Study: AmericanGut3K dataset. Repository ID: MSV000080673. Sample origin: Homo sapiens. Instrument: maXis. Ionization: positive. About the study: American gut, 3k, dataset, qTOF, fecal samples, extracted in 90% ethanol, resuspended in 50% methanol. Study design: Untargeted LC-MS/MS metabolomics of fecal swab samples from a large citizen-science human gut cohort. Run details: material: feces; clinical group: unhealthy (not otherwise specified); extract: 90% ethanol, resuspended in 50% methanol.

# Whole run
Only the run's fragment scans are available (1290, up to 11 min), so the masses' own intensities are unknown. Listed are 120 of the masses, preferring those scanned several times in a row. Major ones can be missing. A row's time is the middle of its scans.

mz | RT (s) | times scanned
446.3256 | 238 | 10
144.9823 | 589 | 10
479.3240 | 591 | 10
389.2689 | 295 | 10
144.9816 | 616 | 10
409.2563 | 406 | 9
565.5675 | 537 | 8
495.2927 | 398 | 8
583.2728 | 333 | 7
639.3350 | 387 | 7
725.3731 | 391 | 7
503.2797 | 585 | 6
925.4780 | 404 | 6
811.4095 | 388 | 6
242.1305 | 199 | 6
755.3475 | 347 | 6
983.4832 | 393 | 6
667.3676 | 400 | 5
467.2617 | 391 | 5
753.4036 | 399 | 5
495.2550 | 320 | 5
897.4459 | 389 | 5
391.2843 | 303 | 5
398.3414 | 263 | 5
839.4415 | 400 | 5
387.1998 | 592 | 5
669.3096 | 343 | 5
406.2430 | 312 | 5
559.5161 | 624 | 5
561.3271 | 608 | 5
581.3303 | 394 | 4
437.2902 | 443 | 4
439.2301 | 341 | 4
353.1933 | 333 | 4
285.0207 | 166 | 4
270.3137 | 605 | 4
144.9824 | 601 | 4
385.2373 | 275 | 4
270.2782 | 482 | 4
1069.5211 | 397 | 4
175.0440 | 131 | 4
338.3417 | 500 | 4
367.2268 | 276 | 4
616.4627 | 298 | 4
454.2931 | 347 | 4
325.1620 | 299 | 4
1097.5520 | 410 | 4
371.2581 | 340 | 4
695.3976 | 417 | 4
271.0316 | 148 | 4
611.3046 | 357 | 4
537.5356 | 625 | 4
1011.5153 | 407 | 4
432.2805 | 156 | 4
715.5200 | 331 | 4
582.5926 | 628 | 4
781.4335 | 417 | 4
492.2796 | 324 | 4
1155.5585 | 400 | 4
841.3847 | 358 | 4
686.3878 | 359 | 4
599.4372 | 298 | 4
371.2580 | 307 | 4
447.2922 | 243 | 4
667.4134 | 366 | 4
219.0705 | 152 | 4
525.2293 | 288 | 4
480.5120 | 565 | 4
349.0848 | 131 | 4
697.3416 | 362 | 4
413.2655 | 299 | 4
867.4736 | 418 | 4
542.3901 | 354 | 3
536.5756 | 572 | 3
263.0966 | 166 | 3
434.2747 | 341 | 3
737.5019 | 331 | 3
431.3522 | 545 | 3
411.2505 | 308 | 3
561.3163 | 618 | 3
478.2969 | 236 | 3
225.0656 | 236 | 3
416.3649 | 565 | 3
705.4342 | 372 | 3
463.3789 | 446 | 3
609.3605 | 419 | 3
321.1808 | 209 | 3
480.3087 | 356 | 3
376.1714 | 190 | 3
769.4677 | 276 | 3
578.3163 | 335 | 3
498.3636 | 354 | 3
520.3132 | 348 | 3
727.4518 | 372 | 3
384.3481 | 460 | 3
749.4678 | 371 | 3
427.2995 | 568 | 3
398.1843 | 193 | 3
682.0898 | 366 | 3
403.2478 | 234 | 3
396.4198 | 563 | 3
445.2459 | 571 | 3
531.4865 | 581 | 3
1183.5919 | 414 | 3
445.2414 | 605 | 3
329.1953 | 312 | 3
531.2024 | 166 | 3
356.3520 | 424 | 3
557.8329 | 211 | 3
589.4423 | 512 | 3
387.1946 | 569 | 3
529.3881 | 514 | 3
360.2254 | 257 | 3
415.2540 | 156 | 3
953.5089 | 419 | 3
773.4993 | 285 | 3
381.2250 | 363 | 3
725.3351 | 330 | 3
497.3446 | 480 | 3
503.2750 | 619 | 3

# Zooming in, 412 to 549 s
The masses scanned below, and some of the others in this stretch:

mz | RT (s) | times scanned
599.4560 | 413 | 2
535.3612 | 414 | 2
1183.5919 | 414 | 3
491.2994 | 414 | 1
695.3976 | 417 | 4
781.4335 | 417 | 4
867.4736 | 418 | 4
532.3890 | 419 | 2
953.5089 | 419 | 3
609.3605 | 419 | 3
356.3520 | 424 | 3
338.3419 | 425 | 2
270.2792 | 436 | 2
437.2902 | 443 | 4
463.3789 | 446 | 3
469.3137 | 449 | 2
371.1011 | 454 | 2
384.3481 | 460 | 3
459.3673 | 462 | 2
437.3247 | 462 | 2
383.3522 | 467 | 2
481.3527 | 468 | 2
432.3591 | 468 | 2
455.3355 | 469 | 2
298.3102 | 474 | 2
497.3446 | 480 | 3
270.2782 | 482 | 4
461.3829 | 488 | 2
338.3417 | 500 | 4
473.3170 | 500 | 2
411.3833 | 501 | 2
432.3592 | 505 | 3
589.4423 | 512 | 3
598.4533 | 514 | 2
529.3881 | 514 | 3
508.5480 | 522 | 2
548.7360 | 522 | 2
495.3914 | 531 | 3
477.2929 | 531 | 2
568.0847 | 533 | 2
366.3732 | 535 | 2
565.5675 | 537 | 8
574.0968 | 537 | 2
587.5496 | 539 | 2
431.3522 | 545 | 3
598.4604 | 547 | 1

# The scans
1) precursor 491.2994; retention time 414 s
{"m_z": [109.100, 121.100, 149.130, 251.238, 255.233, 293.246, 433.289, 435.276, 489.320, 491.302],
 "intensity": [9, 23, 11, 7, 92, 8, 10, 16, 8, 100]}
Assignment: No confident match or formula.

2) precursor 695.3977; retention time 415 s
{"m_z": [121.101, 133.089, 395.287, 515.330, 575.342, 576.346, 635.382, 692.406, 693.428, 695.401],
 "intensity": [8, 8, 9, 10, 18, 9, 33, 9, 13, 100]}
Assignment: Best ion formula, uncertain: C35H60NaO12+. A better scan would help confirm this.

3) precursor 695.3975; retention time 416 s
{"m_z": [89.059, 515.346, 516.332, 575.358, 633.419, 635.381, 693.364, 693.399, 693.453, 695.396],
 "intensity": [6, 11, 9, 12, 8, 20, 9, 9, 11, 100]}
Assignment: Best ion formula, uncertain: C35H60NaO12+. A better scan would help confirm this.
Peaks:
89.059 = C4H9O2+
516.332 = C27H48O9+•
635.381 = C35H55O10+
695.396 = C35H60NaO12+ precursor

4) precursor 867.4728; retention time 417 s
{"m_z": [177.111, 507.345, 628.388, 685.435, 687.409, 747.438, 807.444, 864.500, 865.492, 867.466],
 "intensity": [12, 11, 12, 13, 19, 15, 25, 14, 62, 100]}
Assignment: Mass differences fit C6H12O6 to 687.409.

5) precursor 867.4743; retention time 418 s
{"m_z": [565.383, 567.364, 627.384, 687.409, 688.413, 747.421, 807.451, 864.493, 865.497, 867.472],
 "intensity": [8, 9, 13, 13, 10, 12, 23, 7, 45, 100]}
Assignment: Mass differences fit C2H4O2 to 807.451, C6H12O6 to 687.409.

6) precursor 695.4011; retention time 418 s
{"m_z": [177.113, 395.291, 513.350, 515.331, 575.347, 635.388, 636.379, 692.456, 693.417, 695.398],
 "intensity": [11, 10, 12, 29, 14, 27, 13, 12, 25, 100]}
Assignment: Best ion formula, uncertain: C35H60NaO12+. A better scan would help confirm this.

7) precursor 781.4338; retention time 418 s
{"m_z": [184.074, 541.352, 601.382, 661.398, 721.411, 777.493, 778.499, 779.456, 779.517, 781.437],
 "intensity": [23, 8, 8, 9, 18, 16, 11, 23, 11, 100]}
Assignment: Mass differences fit C2H4O2 to 721.411.

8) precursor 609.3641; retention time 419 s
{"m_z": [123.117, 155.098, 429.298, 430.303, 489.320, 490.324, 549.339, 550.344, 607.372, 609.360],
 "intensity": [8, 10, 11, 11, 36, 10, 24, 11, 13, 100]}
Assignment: Mass differences fit C6H12O6 to 429.298. Low-mass fragments fit 123.117 C9H15+.

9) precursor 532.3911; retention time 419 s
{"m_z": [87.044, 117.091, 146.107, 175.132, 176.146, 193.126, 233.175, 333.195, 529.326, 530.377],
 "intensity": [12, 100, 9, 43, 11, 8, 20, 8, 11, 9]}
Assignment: Low-mass fragments fit 87.044 C4H7O2+.

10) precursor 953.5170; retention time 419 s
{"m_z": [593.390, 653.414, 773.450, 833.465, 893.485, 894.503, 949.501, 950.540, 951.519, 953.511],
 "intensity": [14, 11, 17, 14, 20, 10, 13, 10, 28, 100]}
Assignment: Mass differences fit C6H12O6 to 773.450.

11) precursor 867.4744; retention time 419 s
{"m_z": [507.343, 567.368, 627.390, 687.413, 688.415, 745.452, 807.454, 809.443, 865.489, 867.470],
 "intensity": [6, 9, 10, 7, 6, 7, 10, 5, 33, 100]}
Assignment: Mass differences fit C2H4O2 to 807.454, C6H12O6 to 687.413.

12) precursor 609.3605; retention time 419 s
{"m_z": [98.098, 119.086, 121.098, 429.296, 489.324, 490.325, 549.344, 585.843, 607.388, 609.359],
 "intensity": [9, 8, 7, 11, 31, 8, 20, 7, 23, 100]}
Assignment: Mass differences fit C6H12O6 to 429.296. Low-mass fragments fit 119.086 C9H11+.

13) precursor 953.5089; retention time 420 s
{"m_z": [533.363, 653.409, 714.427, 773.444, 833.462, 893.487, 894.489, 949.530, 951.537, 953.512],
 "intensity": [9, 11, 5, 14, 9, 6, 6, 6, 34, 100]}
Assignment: Mass differences fit C2H4O2 to 893.487, C6H12O6 to 773.444.

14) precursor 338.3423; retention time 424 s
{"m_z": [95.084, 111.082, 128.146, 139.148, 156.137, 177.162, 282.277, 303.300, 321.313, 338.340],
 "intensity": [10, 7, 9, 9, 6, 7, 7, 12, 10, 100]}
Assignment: Composition C22H44NO+; not identified further.

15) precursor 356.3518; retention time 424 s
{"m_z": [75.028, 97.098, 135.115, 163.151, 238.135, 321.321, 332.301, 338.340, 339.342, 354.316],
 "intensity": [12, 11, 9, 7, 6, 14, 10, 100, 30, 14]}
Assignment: Composition C22H46NO2+; not identified further.
Peaks:
338.340 = C22H44NO+ loss of H2O

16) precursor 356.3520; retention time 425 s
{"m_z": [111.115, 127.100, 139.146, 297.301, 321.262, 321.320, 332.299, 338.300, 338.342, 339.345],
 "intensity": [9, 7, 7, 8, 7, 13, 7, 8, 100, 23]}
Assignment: Ion C22H46NO2+, likely [M+H]+ of C22H45NO2; structure open.
Peaks:
338.342 = C22H44NO+ loss of H2O

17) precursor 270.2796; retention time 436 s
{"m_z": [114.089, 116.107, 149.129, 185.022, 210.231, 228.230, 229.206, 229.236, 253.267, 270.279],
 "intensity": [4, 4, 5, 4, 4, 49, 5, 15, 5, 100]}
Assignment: Composition C17H36NO+; not identified further. A better scan would help confirm this.

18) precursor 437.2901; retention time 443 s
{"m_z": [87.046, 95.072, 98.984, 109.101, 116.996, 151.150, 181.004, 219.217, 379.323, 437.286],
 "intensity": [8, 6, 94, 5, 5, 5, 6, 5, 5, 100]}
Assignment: Best ion formula, uncertain: C25H41O6+. A better scan would help confirm this.

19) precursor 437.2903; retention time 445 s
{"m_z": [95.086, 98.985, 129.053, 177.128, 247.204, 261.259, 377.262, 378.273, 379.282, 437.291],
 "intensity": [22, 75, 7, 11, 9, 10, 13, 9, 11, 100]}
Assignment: Best ion formula, uncertain: C25H41O6+. A better scan would help confirm this.

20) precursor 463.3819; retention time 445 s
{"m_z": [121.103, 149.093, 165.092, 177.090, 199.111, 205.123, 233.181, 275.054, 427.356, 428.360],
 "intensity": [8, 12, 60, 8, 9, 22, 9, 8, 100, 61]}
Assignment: Low-mass fragments fit 165.092 C10H13O2+.

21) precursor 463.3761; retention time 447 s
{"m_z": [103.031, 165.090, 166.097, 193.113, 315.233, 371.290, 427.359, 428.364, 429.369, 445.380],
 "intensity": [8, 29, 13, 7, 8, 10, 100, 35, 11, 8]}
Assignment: Composition C29H51O4+; not identified further. A better scan would help confirm this.

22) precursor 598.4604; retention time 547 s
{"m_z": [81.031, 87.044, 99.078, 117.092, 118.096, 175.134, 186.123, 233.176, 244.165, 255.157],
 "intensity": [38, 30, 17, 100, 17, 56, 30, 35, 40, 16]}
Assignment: Low-mass fragments fit 117.092 C6H13O2+, 87.044 C4H7O2+.

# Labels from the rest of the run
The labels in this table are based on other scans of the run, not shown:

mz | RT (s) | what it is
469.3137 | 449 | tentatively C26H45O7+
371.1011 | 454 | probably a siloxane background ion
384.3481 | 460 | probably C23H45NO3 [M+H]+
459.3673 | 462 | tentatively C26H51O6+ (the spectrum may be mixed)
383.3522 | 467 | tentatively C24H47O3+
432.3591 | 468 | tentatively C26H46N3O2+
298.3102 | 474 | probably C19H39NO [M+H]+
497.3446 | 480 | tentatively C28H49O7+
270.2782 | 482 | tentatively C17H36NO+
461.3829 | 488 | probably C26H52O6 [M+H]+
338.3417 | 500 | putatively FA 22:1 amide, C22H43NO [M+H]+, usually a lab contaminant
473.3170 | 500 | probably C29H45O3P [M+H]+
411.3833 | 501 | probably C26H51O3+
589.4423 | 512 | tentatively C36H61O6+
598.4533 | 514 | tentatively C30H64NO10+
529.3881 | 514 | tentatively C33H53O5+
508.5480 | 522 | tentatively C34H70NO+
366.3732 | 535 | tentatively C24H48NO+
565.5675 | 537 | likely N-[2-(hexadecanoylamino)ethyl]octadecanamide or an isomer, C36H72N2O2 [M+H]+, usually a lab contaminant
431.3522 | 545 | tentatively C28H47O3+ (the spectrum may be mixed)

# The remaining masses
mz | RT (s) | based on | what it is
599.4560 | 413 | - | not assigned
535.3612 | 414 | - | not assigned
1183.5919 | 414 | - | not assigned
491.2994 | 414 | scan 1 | not assigned
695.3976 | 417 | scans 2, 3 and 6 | tentatively C35H60NaO12+
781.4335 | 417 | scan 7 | not assigned
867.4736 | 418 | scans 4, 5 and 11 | not assigned
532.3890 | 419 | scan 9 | not assigned
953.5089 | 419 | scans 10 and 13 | not assigned
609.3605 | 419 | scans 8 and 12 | not assigned
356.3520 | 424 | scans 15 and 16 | probably C22H45NO2 [M+H]+
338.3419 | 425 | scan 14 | probably C22H44NO+
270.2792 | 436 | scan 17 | probably C17H36NO+
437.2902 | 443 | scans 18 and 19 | tentatively C25H41O6+
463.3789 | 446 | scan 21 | probably C29H51O4+
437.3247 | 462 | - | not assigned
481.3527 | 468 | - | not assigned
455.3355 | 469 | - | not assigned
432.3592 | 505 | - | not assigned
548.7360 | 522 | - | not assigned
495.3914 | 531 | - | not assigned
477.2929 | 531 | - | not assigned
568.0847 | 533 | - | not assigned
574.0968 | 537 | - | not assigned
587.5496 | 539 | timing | probably [M+Na]+ of the molecule that gives 565.5675 (likely N-[2-(hexadecanoylamino)ethyl]octadecanamide or an isomer), usually a lab contaminant
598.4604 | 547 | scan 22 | not assigned

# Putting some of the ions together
- At 537 s, 2 masses probably come from one molecule, likely N-[2-(hexadecanoylamino)ethyl]octadecanamide or an isomer (C36H72N2O2), usually a lab contaminant: 565.5675 [M+H]+ and 587.5496 [M+Na]+.